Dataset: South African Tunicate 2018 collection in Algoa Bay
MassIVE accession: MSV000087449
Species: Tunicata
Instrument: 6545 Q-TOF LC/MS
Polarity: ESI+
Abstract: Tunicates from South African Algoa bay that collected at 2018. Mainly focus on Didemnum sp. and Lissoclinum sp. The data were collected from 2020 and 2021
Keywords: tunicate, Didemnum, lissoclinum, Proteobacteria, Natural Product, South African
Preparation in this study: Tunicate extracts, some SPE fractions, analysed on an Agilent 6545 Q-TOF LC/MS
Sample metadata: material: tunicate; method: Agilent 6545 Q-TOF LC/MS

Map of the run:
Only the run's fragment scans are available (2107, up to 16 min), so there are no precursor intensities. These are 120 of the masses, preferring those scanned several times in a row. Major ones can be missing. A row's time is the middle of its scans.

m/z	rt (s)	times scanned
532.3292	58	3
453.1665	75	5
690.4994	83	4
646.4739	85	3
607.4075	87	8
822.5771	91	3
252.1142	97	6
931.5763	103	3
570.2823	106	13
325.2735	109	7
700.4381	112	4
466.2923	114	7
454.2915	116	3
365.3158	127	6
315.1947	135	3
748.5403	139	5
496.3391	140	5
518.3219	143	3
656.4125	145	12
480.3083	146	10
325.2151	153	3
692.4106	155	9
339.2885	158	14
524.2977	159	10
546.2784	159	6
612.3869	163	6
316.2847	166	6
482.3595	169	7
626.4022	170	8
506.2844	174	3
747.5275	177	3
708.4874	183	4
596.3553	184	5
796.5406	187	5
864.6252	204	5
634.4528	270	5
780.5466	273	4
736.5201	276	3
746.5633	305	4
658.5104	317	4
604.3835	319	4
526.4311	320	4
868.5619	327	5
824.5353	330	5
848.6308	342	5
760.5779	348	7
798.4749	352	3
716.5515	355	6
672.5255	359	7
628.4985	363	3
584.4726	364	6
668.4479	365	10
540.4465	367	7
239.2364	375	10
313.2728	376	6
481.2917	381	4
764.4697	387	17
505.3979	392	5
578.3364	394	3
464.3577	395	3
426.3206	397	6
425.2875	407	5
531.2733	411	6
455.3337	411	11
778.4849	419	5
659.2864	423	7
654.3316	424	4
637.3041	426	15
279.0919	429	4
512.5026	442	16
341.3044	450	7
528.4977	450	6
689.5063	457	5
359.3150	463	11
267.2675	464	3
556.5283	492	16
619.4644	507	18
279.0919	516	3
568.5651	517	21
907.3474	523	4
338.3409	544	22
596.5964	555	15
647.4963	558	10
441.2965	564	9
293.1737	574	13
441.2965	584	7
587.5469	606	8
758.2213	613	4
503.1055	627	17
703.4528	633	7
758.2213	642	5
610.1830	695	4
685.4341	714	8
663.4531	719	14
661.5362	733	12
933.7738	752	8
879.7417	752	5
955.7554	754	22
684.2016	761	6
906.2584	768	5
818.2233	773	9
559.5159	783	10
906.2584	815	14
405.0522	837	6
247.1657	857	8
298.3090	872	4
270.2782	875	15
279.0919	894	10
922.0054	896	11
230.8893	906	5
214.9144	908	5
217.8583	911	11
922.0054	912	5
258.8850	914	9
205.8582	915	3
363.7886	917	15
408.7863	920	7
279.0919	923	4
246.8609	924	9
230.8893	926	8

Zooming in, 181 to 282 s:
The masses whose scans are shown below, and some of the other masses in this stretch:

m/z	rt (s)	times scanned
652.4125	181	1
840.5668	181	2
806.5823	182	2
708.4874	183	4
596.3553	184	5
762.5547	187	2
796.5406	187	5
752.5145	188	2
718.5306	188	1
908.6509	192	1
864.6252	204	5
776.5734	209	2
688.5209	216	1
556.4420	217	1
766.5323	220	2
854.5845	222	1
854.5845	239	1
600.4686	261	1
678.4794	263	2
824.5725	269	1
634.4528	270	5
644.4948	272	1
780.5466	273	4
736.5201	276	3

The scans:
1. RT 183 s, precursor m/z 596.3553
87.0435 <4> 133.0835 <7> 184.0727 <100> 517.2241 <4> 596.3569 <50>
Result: Ion formula probably C28H55NO10P+. Confidence 0.71. Likely class: Glycerophospholipids. This scan alone may not settle the call.

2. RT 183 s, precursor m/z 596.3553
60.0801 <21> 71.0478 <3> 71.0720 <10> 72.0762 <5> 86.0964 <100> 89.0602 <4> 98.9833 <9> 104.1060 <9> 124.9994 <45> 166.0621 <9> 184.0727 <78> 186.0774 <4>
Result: Likely the lipid PC 20:1;O2 (C28H54NO10P, [M+H]+). Confidence 0.76.
Peak formulas, by exact mass: 166.0621 C5H13NO3P+ | 124.9994 C2H6O4P+ | 104.1060 C5H14NO+ | 98.9833 H4O4P+ | 89.0602 C4H9O2+ | 86.0964 C5H12N+ | 60.0801 C3H10N+

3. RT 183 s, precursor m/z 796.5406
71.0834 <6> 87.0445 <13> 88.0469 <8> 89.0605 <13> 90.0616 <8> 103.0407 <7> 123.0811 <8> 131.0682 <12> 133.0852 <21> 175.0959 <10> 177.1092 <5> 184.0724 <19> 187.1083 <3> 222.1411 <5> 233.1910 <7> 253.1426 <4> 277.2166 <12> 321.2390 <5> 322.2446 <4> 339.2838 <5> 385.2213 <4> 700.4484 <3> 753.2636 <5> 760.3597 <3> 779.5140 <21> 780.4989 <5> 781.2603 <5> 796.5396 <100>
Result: Mass differences fit NH3 to 779.5140. Small ions: 123.0811 C8H11O+, 89.0605 C4H9O2+, 87.0445 C4H7O2+. Possible markers: 89.0605 (polyethylene glycol unit).

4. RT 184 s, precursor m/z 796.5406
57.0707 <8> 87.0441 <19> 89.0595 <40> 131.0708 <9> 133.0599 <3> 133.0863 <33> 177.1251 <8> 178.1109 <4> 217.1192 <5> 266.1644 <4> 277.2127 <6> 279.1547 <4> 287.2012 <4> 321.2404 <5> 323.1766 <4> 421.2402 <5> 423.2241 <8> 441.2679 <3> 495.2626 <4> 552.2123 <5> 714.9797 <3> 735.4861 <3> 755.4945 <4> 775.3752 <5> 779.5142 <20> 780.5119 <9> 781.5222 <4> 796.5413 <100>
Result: Ion formula probably C40H78NO14+. Confidence 0.63.
Peak formulas, by exact mass: 796.5413 C40H78NO14+ precursor | 780.5119 C39H74NO14+ | 779.5142 C40H75O14+ | 735.4861 C38H71O13+ | 441.2679 C20H41O10+ | 423.2241 C19H35O10+ | 421.2402 C30H31NO+• | 321.2404 C20H33O3+ | 287.2012 C19H27O2+ | 133.0863 C6H13O3+ | 131.0708 C6H11O3+ | 89.0595 C4H9O2+ | 87.0441 C4H7O2+ | 57.0707 C4H9+

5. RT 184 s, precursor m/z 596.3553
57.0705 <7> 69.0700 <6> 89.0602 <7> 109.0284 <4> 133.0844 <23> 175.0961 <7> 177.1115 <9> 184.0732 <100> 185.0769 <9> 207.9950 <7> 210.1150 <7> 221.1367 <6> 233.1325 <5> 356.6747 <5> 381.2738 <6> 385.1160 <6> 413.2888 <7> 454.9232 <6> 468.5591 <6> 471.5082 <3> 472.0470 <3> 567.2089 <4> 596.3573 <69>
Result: Ion formula probably C28H55NO10P+. Confidence 0.58. Likely class: Glycerophospholipids.
Peak formulas, by exact mass: 596.3573 C28H55NO10P+ precursor | 413.2888 C23H41O6+ | 233.1325 C18H17+ | 177.1115 C8H17O4+ | 175.0961 C8H15O4+ | 109.0284 C6H5O2+ | 89.0602 C4H9O2+ | 69.0700 C5H9+ | 57.0705 C4H9+

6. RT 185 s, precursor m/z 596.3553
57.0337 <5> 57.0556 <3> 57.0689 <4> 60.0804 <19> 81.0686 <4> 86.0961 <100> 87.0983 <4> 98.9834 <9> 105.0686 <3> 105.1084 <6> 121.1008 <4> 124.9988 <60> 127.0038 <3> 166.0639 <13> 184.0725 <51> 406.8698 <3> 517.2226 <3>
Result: Likely the lipid PC 20:1;O2 (C28H54NO10P, [M+H]+). Confidence 0.74.
Peak formulas, by exact mass: 124.9988 C2H6O4P+ | 98.9834 H4O4P+ | 86.0961 C5H12N+ | 60.0804 C3H10N+ | 57.0337 C3H5O+

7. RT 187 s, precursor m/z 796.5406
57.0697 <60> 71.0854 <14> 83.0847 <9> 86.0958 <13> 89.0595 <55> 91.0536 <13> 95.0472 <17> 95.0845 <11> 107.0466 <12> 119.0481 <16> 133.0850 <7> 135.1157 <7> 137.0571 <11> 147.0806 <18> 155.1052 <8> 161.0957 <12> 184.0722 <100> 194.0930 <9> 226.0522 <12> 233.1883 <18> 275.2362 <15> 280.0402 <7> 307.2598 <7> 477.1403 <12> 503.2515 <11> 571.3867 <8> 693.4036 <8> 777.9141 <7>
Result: Small ions: 95.0845 C7H11+, 91.0536 C7H7+, 89.0595 C4H9O2+, 86.0958 C5H12N+, 83.0847 C6H11+, 71.0854 C5H11+, 57.0697 C4H9+. Possible markers: 89.0595 (polyethylene glycol unit).

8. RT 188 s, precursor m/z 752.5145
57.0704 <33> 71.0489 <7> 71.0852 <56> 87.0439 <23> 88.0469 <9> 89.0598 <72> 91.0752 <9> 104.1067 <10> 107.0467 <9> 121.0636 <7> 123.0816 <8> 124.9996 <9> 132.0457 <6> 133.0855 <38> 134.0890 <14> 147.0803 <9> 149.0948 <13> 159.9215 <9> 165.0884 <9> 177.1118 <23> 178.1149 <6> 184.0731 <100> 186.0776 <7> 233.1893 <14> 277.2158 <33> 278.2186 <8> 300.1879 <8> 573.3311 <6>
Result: Small ions: 104.1067 C5H14NO+, 91.0752 C4H11O2+, 89.0598 C4H9O2+, 87.0439 C4H7O2+, 71.0852 C5H11+, 57.0704 C4H9+. Possible markers: 89.0598 (polyethylene glycol unit).

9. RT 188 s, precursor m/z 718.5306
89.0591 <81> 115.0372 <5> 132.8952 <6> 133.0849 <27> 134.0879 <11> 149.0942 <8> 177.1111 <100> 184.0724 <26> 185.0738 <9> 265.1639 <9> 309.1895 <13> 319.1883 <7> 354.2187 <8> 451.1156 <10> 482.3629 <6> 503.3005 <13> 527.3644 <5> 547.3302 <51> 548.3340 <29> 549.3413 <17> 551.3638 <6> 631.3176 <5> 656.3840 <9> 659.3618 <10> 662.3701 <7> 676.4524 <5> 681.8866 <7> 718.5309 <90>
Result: Ion C35H76NO13+, likely [M+NH4]+ of C35H72O13; structure open. Confidence 0.75. Likely class: Organooxygen compounds.
Chance of each structure for C35H72O13 [M+NH4]+: CCCCCCCCCCCOCCOCCOCCOCCOCCOCCOCCOCCOCCOCCOCCOCCO 0.20 | none of these 0.80
Peak formulas, by exact mass: 718.5309 C35H76NO13+ precursor | 547.3302 C24H51O13+ | 309.1895 C14H29O7+ | 265.1639 C12H25O6+ | 177.1111 C8H17O4+ | 133.0849 C6H13O3+ | 89.0591 C4H9O2+

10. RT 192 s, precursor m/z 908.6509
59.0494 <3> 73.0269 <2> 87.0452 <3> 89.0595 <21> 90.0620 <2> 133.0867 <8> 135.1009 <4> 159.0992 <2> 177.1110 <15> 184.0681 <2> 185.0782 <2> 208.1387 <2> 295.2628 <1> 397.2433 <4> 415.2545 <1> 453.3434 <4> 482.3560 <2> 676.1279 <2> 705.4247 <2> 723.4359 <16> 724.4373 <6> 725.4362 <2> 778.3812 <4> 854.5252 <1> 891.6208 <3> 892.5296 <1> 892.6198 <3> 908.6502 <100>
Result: Ion formula probably C44H94NO17+. Confidence 0.58.
Chance of each structure for C44H90O17 [M+NH4]+: CCCCCCCCCCCCOCCOCCOCCOCCOCCOCCOCCOCCOCCOCCOCCOCCOCCOCCOCCOCCO 0.38 | none of these 0.62
Peak formulas, by exact mass: 908.6502 C44H94NO17+ precursor | 892.6198 C43H90NO17+ | 891.6208 C44H91O17+ | 723.4359 C32H67O17+ | 482.3560 C35H46O+• | 453.3434 C23H49O8+ | 415.2545 C18H39O10+ | 397.2433 C18H37O9+ | 295.2628 C19H35O2+ | 135.1009 C6H15O3+ | 133.0867 C6H13O3+ | 89.0595 C4H9O2+ | 59.0494 C3H7O+

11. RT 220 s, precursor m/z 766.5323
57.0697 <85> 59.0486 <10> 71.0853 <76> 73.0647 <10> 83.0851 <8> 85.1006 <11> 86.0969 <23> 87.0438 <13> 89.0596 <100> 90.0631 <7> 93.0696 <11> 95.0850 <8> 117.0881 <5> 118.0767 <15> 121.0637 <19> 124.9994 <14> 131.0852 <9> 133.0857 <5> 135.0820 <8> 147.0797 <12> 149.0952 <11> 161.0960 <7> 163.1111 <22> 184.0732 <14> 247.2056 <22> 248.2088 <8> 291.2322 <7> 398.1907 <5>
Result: Ion formula probably C39H76NO13+. This scan alone may not settle the call. Confidence 0.67.
Peak formulas, by exact mass: 291.2322 C19H31O2+ | 247.2056 C17H27O+ | 163.1111 C11H15O+ | 161.0960 C11H13O+ | 149.0952 C10H13O+ | 147.0797 C10H11O+ | 133.0857 C6H13O3+ | 131.0852 C10H11+ | 118.0767 C9H10+• | 95.0850 C7H11+ | 93.0696 C7H9+ | 89.0596 C4H9O2+ | 87.0438 C4H7O2+ | 85.1006 C6H13+ | 83.0851 C6H11+ | 73.0647 C4H9O+ | 71.0853 C5H11+ | 59.0486 C3H7O+ | 57.0697 C4H9+

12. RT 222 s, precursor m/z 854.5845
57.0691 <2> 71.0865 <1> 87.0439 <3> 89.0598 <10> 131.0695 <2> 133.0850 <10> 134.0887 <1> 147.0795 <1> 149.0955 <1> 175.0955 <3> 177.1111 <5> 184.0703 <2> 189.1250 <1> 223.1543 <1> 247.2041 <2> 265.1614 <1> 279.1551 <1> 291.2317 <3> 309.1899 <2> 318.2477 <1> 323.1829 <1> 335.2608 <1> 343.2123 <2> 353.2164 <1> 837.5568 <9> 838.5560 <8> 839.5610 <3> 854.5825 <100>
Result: Ion formula probably C43H84NO15+. Confidence 0.60.
Peak formulas, by exact mass: 854.5825 C43H84NO15+ precursor | 838.5560 C42H80NO15+ | 837.5568 C43H81O15+ | 353.2164 C16H33O8+ | 343.2123 C18H31O6+ | 335.2608 C24H33N+• | 309.1899 C14H29O7+ | 291.2317 C19H31O2+ | 247.2041 C17H27O+ | 223.1543 C10H23O5+ | 177.1111 C8H17O4+ | 175.0955 C8H15O4+ | 149.0955 C10H13O+ | 147.0795 C10H11O+ | 133.0850 C6H13O3+ | 131.0695 C6H11O3+ | 89.0598 C4H9O2+ | 87.0439 C4H7O2+ | 71.0865 C5H11+ | 57.0691 C4H9+

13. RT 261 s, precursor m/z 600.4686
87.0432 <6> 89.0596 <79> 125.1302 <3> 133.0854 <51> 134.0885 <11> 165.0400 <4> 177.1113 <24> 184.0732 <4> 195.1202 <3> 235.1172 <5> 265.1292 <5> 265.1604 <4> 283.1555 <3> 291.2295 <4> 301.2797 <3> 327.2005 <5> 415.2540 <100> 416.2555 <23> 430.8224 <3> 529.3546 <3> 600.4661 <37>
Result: [M+NH4]+ of C30H62O10; probably Polidocanol, CCCCCCCCCCCCOCCOCCOCCOCCOCCOCCOCCOCCOCCO or a near isomer. Confidence 0.70. Likely class: Organooxygen compounds.
Peak formulas, by exact mass: 600.4661 C30H66NO10+ precursor | 415.2540 C18H39O10+ | 327.2005 C14H31O8+ | 265.1292 C11H21O7+ | 235.1172 C10H19O6+ | 177.1113 C8H17O4+ | 165.0400 C5H9O6+ | 133.0854 C6H13O3+ | 89.0596 C4H9O2+ | 87.0432 C4H7O2+

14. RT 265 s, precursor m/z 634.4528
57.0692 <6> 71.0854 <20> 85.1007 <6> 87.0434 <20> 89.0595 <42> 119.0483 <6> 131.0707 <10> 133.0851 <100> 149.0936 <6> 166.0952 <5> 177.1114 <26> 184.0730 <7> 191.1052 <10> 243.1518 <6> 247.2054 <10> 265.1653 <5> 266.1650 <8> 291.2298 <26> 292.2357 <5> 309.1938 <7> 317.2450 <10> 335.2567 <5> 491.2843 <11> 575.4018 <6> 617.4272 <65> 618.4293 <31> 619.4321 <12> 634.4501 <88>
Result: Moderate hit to Nonoxynol-9, C(COCCO)OCCOCCOCCOCCOCCOCCOCCOc1ccc(CCCCCCCCC)cc1; C33H60O10 as [M+NH4]+. The formula is firmer than the structure. Belongs to Phenol ethers.
Peak formulas, by exact mass: 634.4501 C33H64NO10+ precursor | 617.4272 C33H61O10+ | 491.2843 C24H43O10+ | 335.2567 C21H35O3+ | 247.2054 C17H27O+ | 177.1114 C8H17O4+ | 133.0851 C6H13O3+ | 131.0707 C6H11O3+ | 119.0483 C8H7O+ | 89.0595 C4H9O2+ | 87.0434 C4H7O2+ | 85.1007 C6H13+ | 71.0854 C5H11+ | 57.0692 C4H9+

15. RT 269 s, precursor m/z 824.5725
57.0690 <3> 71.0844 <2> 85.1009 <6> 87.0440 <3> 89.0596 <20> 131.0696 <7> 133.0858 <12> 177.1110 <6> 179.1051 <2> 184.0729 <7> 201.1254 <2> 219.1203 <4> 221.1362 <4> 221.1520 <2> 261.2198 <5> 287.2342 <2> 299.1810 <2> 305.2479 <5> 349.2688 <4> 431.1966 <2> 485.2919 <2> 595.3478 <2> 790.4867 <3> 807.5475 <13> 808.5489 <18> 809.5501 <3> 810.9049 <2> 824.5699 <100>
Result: Mass differences fit NH3 to 807.5475. Small ions: 89.0596 C4H9O2+, 87.0440 C4H7O2+, 85.1009 C6H13+, 57.0690 C4H9+. Possible markers: 89.0596 (polyethylene glycol unit).

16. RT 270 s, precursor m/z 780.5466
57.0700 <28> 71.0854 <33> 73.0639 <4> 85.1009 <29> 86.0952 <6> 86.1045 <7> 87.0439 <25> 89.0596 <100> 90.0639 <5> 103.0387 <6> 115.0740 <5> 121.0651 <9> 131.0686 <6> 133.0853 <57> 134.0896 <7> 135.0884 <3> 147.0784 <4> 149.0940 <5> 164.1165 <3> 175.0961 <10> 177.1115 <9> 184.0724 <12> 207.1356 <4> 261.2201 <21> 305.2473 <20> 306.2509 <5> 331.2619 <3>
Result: Ion C40H78NO13+, likely [M+NH4]+ of C40H74O13; structure open. Confidence 0.88.
Chance of each structure for C40H74O13 [M+NH4]+: CCCCCCCCCCc1ccc(OCCOCCOCCOCCOCCOCCOCCOCCOCCOCCOCCOCCO)cc1 (in silico) 0.13 | none of these 0.87
Peak formulas, by exact mass: 305.2473 C20H33O2+ | 261.2201 C18H29O+ | 177.1115 C8H17O4+ | 175.0961 C8H15O4+ | 133.0853 C6H13O3+ | 121.0651 C8H9O+ | 103.0387 C4H7O3+ | 89.0596 C4H9O2+ | 87.0439 C4H7O2+ | 85.1009 C6H13+ | 71.0854 C5H11+ | 57.0700 C4H9+

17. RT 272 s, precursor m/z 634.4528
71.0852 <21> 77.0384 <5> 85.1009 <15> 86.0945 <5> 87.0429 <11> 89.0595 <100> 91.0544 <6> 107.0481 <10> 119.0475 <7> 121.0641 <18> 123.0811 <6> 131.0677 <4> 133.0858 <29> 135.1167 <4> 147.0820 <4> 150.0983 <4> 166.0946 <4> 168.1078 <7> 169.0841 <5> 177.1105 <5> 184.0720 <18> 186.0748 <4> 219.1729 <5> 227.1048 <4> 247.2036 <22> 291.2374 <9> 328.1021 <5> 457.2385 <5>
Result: C33H60O10, [M+NH4]+: Nonoxynol-9 or an isomer (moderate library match). O(CCOCCOCCOCCOCCOCCO)CCOCCOCCOc1ccc(CCCCCCCCC)cc1. Class: Benzenoids > Phenol ethers.
Peak formulas, by exact mass: 133.0858 C6H13O3+ | 121.0641 C8H9O+ | 91.0544 C7H7+ | 89.0595 C4H9O2+ | 85.1009 C6H13+ | 71.0852 C5H11+

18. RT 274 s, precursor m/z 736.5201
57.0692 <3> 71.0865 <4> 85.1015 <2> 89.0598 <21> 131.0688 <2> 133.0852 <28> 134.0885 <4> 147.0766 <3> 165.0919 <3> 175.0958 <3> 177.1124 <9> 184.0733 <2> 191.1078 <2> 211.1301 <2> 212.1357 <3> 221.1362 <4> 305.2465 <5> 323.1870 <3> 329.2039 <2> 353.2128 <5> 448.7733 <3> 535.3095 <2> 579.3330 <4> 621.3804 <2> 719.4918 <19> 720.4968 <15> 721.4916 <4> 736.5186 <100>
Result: Mass differences fit NH3 to 719.4918. Small ions: 147.0766 C5H11N2O3+, 89.0598 C4H9O2+, 85.1015 C6H13+, 57.0692 C4H9+. Possible markers: 89.0598 (polyethylene glycol unit).

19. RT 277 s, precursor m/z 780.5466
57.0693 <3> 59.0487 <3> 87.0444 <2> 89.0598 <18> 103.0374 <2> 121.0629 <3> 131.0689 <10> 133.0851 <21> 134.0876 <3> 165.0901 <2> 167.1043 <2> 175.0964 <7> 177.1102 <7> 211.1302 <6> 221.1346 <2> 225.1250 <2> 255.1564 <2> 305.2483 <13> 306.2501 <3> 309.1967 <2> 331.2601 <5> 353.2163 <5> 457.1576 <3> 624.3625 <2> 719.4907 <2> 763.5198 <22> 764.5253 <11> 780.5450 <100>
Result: Ion formula probably C40H78NO13+. Confidence 0.82.
Peak formulas, by exact mass: 780.5450 C40H78NO13+ precursor | 763.5198 C40H75O13+ | 719.4907 C38H71O12+ | 353.2163 C16H33O8+ | 305.2483 C20H33O2+ | 175.0964 C8H15O4+ | 165.0901 C10H13O2+ | 133.0851 C6H13O3+ | 89.0598 C4H9O2+ | 87.0444 C4H7O2+ | 59.0487 C3H7O+ | 57.0693 C4H9+

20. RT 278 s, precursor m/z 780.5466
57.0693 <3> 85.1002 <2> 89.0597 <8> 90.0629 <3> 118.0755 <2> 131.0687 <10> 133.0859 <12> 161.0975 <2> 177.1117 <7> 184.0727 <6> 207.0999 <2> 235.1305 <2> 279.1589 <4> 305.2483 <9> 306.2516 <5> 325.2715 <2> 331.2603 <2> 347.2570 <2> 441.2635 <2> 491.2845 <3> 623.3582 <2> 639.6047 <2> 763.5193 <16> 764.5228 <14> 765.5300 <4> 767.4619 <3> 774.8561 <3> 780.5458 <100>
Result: Mass differences fit NH3 to 763.5193. Small ions: 133.0859 C6H13O3+, 89.0597 C4H9O2+, 85.1002 C6H13+, 57.0693 C4H9+. Possible markers: 133.0859 (polyethylene glycol unit), 89.0597 (polyethylene glycol unit).

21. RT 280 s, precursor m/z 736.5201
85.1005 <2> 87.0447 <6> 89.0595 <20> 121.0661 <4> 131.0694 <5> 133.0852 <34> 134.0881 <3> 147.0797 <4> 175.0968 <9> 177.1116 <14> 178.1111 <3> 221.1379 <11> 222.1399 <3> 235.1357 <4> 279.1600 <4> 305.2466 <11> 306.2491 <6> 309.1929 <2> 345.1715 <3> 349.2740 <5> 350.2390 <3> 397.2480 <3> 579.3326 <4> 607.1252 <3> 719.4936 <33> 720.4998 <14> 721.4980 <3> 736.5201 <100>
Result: Mass differences fit NH3 to 719.4936. Small ions: 89.0595 C4H9O2+, 87.0447 C4H7O2+, 85.1005 C6H13+. Possible markers: 89.0595 (polyethylene glycol unit).

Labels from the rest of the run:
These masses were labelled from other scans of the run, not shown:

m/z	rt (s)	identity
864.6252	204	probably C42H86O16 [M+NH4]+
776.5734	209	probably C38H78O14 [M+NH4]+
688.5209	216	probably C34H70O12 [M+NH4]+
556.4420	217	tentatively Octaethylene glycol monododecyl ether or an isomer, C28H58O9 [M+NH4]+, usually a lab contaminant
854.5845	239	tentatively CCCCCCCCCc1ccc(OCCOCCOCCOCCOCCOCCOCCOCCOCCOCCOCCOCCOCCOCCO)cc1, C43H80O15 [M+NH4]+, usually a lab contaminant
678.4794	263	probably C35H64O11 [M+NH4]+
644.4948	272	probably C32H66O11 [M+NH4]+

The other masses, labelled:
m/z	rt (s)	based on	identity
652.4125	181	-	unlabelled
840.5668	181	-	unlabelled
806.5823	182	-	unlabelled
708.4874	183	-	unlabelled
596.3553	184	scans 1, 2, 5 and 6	likely PC 20:1;O2, C28H54NO10P [M+H]+
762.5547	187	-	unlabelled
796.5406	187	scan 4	tentatively C40H78NO14+
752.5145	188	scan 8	unlabelled
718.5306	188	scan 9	probably C35H72O13 [M+NH4]+
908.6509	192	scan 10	tentatively C44H94NO17+
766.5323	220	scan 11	tentatively C39H76NO13+
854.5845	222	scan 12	tentatively C43H84NO15+
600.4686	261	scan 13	likely Polidocanol or an isomer, C30H62O10 [M+NH4]+, usually a lab contaminant
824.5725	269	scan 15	unlabelled
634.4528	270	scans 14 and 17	tentatively Nonoxynol-9 or an isomer, C33H60O10 [M+NH4]+, usually a lab contaminant
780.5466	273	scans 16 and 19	probably C40H74O13 [M+NH4]+
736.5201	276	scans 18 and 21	unlabelled